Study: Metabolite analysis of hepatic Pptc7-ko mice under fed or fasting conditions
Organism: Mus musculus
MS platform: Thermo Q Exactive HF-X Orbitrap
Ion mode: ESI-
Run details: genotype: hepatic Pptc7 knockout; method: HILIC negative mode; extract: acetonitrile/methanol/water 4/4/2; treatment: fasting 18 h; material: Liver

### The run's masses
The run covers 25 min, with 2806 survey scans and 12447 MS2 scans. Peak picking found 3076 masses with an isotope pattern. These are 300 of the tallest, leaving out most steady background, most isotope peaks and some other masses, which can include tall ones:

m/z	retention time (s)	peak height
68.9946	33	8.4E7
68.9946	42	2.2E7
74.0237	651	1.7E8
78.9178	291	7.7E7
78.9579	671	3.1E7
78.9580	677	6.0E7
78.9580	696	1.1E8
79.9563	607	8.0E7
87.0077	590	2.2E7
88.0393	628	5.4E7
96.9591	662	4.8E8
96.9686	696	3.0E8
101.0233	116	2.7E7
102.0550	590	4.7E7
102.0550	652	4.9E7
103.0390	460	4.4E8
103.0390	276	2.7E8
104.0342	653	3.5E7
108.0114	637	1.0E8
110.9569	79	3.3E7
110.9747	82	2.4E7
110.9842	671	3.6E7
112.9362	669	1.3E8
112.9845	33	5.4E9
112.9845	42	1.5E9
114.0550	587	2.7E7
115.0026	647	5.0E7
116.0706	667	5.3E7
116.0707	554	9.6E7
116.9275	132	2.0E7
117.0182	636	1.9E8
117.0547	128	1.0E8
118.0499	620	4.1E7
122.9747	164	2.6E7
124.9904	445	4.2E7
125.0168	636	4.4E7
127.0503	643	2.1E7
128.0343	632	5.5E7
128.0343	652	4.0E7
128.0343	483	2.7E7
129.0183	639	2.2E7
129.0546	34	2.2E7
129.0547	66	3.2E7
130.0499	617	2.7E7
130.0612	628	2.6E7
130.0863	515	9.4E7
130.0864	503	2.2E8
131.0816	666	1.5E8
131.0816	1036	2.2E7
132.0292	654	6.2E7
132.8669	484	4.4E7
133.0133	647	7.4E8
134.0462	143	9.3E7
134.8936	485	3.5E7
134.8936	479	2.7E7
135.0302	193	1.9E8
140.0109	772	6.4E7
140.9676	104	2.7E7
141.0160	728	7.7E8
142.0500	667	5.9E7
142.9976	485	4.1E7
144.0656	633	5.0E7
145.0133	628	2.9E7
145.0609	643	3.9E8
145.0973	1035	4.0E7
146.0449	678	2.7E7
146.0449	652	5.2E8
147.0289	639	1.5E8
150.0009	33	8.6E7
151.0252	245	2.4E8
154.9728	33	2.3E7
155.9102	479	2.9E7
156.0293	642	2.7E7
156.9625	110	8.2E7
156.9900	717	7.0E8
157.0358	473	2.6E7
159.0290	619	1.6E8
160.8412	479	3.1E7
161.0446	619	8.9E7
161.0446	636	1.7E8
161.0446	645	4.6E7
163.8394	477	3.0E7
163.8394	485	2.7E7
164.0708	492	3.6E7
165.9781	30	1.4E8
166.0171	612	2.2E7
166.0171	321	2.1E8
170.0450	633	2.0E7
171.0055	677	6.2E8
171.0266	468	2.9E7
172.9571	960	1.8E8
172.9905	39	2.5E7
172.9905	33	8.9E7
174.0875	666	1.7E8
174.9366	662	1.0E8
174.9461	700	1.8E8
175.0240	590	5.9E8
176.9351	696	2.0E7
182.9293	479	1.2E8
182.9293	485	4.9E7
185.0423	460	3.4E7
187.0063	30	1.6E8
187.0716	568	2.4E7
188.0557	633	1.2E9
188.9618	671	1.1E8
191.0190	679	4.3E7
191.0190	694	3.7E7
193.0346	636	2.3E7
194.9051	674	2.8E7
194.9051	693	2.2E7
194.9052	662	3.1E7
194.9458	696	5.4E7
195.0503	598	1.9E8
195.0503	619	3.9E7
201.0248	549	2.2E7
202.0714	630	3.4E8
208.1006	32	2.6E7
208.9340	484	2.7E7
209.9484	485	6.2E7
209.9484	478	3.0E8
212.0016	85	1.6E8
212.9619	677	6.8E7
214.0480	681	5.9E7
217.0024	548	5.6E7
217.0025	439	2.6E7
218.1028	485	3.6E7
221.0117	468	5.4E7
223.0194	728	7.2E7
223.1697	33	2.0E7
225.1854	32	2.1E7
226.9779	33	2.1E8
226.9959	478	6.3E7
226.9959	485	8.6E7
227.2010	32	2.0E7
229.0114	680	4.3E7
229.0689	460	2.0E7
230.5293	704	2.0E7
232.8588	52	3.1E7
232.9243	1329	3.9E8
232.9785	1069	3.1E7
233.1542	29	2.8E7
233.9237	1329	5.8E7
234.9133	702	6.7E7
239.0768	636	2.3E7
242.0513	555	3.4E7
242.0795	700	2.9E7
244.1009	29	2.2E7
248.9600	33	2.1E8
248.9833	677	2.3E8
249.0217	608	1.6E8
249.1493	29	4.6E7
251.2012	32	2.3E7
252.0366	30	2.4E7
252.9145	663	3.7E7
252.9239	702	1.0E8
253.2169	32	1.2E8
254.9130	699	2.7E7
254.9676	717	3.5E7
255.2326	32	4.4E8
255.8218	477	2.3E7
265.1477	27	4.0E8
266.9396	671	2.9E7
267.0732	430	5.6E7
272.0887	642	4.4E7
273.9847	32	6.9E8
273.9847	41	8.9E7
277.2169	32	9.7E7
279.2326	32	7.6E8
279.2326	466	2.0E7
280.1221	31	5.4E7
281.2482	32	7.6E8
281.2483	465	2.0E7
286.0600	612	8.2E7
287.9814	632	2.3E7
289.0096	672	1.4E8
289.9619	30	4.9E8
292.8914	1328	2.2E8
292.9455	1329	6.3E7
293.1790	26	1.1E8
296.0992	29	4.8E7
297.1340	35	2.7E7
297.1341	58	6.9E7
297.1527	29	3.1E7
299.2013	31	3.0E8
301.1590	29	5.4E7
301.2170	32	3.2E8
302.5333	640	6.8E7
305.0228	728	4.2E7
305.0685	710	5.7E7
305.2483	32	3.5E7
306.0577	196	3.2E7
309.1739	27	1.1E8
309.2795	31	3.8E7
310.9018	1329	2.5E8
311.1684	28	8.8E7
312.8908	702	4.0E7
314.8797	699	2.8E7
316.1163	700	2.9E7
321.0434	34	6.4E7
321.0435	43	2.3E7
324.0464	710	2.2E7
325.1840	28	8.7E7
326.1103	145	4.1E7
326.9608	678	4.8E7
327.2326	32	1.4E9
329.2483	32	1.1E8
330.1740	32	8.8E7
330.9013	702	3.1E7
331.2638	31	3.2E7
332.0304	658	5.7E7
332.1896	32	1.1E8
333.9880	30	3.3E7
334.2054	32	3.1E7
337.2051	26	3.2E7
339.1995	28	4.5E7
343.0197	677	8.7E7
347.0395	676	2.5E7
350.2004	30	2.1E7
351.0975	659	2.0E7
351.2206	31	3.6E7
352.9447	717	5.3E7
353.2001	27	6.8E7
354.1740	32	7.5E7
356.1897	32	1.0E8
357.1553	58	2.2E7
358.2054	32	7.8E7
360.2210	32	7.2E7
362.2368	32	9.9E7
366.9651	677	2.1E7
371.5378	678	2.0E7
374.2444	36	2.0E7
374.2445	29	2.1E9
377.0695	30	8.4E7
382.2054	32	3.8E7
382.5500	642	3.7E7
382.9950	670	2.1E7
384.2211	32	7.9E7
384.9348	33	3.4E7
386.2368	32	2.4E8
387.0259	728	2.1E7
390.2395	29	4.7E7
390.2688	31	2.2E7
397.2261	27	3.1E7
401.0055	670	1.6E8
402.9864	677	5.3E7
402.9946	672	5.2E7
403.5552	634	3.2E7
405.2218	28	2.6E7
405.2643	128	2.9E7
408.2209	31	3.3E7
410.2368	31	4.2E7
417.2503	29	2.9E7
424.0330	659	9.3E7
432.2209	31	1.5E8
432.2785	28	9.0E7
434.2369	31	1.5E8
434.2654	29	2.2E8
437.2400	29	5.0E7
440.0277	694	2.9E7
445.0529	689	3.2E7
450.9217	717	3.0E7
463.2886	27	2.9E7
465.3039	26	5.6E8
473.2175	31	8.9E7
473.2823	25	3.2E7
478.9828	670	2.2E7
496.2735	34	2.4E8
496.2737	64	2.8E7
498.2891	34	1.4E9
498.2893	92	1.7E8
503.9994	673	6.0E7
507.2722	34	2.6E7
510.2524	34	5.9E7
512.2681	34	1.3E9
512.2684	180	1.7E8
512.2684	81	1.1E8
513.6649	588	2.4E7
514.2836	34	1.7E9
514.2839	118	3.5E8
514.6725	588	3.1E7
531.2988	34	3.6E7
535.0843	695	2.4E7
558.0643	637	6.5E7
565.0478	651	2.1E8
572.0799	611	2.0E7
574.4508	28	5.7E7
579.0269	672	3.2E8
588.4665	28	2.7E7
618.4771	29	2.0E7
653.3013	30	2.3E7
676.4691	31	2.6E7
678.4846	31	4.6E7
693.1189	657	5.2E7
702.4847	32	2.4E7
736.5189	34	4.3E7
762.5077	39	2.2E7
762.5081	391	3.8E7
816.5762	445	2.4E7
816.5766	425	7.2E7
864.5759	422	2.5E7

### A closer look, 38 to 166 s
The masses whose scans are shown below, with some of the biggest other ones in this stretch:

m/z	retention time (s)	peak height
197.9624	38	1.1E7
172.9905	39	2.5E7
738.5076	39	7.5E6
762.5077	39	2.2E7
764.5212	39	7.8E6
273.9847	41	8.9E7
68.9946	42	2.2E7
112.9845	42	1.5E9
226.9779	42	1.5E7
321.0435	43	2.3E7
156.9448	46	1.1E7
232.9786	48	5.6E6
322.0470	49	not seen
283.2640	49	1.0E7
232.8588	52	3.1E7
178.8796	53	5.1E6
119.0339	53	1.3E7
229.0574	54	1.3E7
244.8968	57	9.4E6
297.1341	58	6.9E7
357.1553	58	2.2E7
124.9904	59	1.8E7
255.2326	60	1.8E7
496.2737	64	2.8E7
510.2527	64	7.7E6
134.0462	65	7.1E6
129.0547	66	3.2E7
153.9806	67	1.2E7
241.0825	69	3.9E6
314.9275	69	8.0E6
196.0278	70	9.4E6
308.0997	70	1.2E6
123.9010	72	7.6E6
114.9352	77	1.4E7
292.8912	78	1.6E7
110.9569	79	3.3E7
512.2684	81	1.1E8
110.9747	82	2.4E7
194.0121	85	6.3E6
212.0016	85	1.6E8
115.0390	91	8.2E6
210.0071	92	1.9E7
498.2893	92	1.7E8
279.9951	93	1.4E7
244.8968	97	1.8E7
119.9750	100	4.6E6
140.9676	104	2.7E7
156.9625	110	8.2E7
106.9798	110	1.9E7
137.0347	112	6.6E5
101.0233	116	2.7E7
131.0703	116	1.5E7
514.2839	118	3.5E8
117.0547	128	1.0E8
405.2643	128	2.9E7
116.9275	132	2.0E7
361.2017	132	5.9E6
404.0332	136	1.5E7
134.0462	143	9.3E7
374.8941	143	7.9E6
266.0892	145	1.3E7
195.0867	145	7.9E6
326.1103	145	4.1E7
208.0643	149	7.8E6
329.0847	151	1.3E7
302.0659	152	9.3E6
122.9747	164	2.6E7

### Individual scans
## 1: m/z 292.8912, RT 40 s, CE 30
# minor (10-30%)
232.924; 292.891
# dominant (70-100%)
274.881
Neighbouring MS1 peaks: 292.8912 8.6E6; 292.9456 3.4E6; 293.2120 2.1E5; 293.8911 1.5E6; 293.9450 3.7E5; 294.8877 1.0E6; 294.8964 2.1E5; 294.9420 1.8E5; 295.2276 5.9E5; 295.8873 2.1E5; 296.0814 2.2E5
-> Reads as inorganic or metal-containing ion. A better scan would help confirm this.

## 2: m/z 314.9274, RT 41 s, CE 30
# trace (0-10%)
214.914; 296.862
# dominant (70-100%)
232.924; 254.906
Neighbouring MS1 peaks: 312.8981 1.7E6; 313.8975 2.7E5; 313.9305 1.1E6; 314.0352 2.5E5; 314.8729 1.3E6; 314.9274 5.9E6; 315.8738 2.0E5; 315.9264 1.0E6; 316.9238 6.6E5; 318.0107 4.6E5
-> Reads as inorganic or metal-containing ion.

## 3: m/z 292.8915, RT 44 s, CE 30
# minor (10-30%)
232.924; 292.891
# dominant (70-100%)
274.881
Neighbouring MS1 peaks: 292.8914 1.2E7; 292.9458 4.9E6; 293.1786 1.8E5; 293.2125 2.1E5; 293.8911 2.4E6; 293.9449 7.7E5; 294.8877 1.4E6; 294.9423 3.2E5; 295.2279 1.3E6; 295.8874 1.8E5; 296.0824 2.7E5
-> Reads as inorganic or metal-containing ion. A better scan would help confirm this.

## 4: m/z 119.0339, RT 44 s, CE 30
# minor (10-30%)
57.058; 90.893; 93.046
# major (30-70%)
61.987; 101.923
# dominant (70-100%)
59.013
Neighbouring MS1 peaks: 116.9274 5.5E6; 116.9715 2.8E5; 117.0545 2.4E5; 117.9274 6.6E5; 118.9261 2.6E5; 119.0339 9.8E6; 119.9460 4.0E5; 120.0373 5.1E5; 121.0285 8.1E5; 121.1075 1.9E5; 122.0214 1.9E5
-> The ion at 59.013 would be the monomer if this is a proton-bound dimer. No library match. No confident formula. Precursor loses C2H4O2 to 59.013.

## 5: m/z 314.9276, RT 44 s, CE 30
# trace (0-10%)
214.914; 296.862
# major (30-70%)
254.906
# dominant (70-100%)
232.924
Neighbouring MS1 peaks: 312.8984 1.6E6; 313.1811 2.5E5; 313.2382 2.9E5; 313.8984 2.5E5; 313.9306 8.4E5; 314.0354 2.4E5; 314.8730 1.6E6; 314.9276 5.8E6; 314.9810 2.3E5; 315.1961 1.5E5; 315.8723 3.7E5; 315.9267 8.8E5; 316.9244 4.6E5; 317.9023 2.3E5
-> Reads as inorganic or metal-containing ion.

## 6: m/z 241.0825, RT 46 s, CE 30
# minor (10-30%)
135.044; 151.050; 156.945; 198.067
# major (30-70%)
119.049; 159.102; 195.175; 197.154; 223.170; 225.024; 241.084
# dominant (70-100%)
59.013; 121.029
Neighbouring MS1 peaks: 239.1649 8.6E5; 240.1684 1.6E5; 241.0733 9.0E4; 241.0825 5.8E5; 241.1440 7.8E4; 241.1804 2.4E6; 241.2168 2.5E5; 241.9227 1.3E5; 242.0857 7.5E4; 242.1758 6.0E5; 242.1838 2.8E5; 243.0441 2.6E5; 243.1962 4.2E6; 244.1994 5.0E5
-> [M-H]- of C10H14N2O5; best candidate, uncertain: Thymidine, Cc1cn(C2CC(O)C(CO)O2)c(=O)[nH]c1=O. The spectrum may be mixed.

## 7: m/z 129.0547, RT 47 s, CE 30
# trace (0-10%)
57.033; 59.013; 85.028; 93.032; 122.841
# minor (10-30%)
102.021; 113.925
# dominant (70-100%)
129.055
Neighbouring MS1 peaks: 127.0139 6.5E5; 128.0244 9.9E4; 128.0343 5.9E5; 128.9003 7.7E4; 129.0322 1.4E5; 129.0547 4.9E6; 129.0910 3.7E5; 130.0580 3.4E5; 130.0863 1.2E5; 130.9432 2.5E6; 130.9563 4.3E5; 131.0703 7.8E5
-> Composition C6H9O3-; not identified further.

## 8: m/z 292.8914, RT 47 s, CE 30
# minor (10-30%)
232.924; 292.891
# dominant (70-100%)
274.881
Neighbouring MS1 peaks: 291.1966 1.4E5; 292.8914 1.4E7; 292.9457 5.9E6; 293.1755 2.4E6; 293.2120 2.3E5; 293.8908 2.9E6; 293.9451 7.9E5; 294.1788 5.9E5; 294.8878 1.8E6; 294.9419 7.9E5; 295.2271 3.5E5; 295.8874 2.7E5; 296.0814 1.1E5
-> Reads as inorganic or metal-containing ion.

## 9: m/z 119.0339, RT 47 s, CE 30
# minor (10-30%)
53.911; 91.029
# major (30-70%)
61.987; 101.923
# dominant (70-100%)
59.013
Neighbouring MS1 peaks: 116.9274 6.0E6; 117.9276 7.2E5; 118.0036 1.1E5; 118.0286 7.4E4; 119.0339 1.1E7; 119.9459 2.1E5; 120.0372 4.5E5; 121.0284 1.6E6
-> The ion at 59.013 would be the monomer if this is a proton-bound dimer. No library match. No confident formula. Precursor loses C2H4O2 to 59.013.

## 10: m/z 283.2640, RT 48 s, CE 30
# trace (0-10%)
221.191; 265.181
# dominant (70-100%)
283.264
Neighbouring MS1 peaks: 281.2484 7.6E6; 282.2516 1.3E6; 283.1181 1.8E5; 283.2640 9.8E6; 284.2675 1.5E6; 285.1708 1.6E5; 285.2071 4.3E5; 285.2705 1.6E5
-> Composition C18H35O2-; not identified further.

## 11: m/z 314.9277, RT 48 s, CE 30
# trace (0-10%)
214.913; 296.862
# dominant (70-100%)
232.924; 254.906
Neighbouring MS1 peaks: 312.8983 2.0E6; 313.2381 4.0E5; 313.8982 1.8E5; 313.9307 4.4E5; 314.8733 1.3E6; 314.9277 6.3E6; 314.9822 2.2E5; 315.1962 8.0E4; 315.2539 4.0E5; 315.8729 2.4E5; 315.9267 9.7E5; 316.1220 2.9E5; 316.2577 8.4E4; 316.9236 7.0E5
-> Reads as inorganic or metal-containing ion.

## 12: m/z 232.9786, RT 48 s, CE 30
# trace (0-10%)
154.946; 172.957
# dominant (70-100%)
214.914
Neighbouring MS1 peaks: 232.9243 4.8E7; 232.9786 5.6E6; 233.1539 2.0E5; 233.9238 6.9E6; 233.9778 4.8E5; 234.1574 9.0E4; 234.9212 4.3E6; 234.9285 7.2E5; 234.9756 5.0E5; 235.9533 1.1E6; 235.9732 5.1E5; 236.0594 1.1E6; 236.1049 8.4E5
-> Reads as inorganic or metal-containing ion. The spectrum may be mixed.

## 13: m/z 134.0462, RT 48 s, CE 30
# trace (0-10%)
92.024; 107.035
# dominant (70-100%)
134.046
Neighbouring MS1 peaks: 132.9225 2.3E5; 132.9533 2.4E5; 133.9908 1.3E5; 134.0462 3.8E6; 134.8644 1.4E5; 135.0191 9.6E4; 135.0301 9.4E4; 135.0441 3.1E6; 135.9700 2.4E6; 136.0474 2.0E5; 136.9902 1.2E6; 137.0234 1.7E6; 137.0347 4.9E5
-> Best ion formula, uncertain: C5H4N5-. A better scan would help confirm this.
Fragment ions: 134.046: C5H4N5- (precursor); 107.035: C4H3N4-; 92.024: C4H2N3-

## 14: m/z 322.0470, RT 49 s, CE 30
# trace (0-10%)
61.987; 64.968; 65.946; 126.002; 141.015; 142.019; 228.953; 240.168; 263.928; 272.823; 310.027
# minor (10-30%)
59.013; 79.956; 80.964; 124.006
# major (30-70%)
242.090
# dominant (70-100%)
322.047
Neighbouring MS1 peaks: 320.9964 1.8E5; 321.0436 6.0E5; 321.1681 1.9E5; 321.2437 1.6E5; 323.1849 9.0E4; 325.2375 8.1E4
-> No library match. No confident formula. Precursor loses SO3 to 242.090.

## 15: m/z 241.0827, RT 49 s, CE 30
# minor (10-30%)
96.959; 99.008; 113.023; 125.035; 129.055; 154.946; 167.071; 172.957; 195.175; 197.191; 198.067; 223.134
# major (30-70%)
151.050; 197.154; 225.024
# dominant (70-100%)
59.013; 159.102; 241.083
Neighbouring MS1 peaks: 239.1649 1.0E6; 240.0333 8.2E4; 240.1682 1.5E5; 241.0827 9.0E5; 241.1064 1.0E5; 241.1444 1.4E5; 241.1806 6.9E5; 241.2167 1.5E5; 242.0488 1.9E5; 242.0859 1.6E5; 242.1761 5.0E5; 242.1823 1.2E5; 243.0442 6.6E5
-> [M-H]- of C10H14N2O5; best candidate, uncertain: Thymidine, Cc1cn(C2CC(O)C(CO)O2)c(=O)[nH]c1=O. The spectrum may be mixed.

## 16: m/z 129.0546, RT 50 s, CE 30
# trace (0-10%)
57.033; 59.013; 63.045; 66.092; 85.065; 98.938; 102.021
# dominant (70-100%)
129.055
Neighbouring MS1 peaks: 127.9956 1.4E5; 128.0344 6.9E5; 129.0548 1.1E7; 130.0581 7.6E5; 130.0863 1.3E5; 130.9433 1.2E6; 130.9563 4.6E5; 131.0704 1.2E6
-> Best ion formula, uncertain: C6H9O3-. A better scan would help confirm this.
Fragment ions: 129.055: C6H9O3- (precursor); 85.065: C5H9O-; 63.045: C2H7O2-; 59.013: C2H3O2-; 57.033: C3H5O-

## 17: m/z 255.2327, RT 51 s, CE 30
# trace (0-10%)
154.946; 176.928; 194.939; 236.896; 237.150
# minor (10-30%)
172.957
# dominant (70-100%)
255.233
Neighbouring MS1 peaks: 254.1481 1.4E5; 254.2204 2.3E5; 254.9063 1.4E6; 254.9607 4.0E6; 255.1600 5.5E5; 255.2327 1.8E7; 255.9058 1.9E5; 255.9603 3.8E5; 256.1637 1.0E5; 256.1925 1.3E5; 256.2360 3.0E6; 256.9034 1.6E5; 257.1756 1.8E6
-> Ion C16H31O2-, likely [M-H]- of C16H32O2; structure open.

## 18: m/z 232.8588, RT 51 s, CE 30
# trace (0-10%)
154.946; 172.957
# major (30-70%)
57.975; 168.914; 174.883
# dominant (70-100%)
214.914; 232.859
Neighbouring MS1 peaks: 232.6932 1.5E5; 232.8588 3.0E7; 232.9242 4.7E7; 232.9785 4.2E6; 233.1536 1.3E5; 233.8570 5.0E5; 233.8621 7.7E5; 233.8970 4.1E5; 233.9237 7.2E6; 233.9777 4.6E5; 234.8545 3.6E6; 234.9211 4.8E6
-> Reads as inorganic or metal-containing ion. The spectrum may be mixed.

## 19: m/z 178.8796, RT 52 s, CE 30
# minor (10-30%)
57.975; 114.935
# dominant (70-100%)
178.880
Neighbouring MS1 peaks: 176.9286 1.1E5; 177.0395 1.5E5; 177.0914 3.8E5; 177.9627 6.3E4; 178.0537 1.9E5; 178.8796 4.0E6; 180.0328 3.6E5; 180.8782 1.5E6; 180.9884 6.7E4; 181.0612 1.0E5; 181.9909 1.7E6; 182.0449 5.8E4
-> Reads as inorganic or metal-containing ion. A better scan would help confirm this.

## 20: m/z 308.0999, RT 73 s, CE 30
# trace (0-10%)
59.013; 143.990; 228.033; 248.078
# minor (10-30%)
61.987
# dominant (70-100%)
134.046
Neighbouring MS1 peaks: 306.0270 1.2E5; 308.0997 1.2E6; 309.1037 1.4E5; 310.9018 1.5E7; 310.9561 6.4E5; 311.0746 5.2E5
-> Composition C12H14N5O5-; not identified further. Likely class: Purine nucleosides.
Fragment ions: 248.078: C10H10N5O3-; 134.046: C5H4N5-; 59.013: C2H3O2-

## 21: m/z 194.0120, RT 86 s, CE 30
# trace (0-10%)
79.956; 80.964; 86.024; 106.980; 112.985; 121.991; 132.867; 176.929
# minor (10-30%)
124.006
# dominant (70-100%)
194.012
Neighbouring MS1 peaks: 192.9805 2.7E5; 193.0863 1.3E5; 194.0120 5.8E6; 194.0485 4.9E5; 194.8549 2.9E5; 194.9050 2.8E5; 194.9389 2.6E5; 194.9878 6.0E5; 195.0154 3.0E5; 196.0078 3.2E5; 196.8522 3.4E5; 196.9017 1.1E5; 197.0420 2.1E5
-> Ion C5H8NO5S-, likely [M-H]- of C5H9NO5S; structure open. Likely class: Organic sulfonic acids and derivatives.
Chance of each structure for C5H9NO5S [M-H]-: 22% 2-(2-oxopropanoylamino)ethanesulfonic acid, CC(=O)C(=O)NCCS(=O)(=O)O (in silico); 78% something else
Fragment ions: 194.012: C5H8NO5S- (precursor); 124.006: C2H6NO3S-; 121.991: C2H4NO3S-; 106.980: C2H3O3S-; 86.024: C3H4NO2-; 80.964: HO3S-

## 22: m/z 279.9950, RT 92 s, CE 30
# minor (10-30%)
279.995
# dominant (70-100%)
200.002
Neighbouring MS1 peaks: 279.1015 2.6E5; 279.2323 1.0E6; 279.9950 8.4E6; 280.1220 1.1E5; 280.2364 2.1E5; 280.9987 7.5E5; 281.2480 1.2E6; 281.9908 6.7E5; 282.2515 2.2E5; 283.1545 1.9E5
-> Ion C8H10NO6S2-, likely [M-H]- of C8H11NO6S2; structure open.
Fragment ions: 279.995: C8H10NO6S2- (precursor); 200.002: C7H6NO4S-

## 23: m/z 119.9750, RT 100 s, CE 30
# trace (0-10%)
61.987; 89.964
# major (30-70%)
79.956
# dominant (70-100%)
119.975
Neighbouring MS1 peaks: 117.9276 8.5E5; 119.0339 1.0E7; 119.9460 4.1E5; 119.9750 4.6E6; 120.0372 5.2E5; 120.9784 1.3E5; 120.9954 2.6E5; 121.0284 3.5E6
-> Ion C2H2NO3S-, likely [M-H]- of C2H3NO3S; structure open.
Chance of each structure for C2H3NO3S [M-H]-: 54% cyanomethanesulfonic acid, N#CCS(=O)(=O)O; 4% 1H-azirine-2-sulfonic acid, O=S(=O)(O)C1=CN1; 3% N-(oxomethylidene)methanesulfonamide, CS(=O)(=O)N=C=O; 3% methyl azanylidynemethanesulfonate, COS(=O)(=O)C#N; 36% something else
Fragment ions: 119.975: C2H2NO3S- (precursor); 89.964: CNO2S-

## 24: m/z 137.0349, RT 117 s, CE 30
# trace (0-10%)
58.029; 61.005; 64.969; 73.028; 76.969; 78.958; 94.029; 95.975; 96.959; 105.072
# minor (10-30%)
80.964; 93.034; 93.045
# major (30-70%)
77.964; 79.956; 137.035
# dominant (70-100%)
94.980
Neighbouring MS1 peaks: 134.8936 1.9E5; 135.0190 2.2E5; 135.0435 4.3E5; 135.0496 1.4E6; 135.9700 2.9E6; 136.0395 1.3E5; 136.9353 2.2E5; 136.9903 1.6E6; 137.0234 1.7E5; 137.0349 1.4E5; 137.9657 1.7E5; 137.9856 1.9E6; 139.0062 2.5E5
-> Reads as inorganic or metal-containing ion. The spectrum may be mixed.

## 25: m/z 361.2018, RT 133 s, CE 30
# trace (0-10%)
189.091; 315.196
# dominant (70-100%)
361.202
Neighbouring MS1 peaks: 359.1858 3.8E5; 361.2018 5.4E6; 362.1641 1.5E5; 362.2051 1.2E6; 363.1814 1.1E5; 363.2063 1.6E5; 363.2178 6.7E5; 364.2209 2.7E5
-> Composition C21H29O5-; not identified further. Likely class: Prenol lipids.
Fragment ions: 361.202: C21H29O5- (precursor); 315.196: C20H27O3-; 189.091: C12H13O2-

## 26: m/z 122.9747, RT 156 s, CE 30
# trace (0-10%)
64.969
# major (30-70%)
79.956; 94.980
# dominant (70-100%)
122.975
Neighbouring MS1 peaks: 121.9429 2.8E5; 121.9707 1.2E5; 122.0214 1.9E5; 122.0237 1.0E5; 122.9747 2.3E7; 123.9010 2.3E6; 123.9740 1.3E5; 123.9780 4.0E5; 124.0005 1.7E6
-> Ion C2H3O4S-, likely [M-H]- of C2H4O4S; structure open. Likely class: Organic sulfonic acids and derivatives.
Chance of each structure for C2H4O4S [M-H]-: 39% Sulfoacetaldehyde, O=CCS(=O)(=O)O; 4% oxirane-2-sulfonic acid, O=S(=O)(O)C1CO1; 57% something else
Fragment ions: 122.975: C2H3O4S- (precursor); 94.980: CH3O3S-

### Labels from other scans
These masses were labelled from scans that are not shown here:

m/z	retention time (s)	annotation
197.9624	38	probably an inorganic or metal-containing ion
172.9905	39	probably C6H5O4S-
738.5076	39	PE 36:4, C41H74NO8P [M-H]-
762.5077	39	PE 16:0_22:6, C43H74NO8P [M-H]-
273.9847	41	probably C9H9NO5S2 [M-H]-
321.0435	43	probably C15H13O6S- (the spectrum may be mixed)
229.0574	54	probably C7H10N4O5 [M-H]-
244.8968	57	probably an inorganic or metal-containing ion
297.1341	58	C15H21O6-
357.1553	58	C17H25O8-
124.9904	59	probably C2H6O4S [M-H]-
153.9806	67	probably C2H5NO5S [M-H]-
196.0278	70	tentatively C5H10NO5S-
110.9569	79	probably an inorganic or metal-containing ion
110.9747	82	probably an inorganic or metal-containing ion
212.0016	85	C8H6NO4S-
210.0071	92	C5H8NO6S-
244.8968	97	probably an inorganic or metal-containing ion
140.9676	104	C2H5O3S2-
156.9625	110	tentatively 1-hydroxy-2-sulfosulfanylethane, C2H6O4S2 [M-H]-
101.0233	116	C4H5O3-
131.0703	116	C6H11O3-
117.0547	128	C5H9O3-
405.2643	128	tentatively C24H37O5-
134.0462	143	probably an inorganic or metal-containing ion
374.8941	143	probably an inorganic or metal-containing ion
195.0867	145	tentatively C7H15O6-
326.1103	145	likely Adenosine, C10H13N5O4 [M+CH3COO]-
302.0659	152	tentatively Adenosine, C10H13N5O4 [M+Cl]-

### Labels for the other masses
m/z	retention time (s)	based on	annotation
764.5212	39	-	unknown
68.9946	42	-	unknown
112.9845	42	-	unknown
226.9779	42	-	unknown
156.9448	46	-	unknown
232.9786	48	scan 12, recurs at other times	probably an inorganic or metal-containing ion (perhaps background, or a peak's tail)
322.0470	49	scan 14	unknown
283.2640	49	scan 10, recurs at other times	probably C18H35O2- (perhaps background, or a peak's tail)
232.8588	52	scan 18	probably an inorganic or metal-containing ion
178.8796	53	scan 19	probably an inorganic or metal-containing ion
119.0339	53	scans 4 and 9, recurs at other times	unknown (perhaps background, or a peak's tail)
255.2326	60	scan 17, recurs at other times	probably C16H32O2 [M-H]- (perhaps background, or a peak's tail)
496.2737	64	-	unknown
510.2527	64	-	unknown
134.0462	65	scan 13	tentatively C5H4N5-
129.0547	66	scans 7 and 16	probably C6H9O3-
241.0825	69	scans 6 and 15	tentatively Thymidine, C10H14N2O5 [M-H]- (the spectrum may be mixed)
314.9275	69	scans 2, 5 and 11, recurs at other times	probably an inorganic or metal-containing ion (perhaps background, or a peak's tail)
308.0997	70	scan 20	C12H14N5O5-
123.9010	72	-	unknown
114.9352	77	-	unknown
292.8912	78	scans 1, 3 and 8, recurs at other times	probably an inorganic or metal-containing ion (perhaps background, or a peak's tail)
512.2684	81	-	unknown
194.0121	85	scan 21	probably C5H9NO5S [M-H]-
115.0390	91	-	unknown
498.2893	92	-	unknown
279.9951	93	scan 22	probably C8H11NO6S2 [M-H]-
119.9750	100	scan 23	probably C2H3NO3S [M-H]-
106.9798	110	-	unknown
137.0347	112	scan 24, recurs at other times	probably an inorganic or metal-containing ion (perhaps background, or a peak's tail)
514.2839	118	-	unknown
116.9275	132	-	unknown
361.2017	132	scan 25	C21H29O5-
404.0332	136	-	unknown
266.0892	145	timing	probably [M-H]- of the molecule that gives 326.1103 (likely Adenosine)
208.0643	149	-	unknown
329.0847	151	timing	probably [M+NO3]- of the molecule that gives 326.1103 (likely Adenosine)
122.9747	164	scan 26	probably C2H4O4S [M-H]-

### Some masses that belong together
- At 145 s, 3 masses probably come from one molecule, likely Adenosine (C10H13N5O4): 326.1103 [M+CH3COO]-, 266.0892 [M-H]- and 329.0847 [M+NO3]-.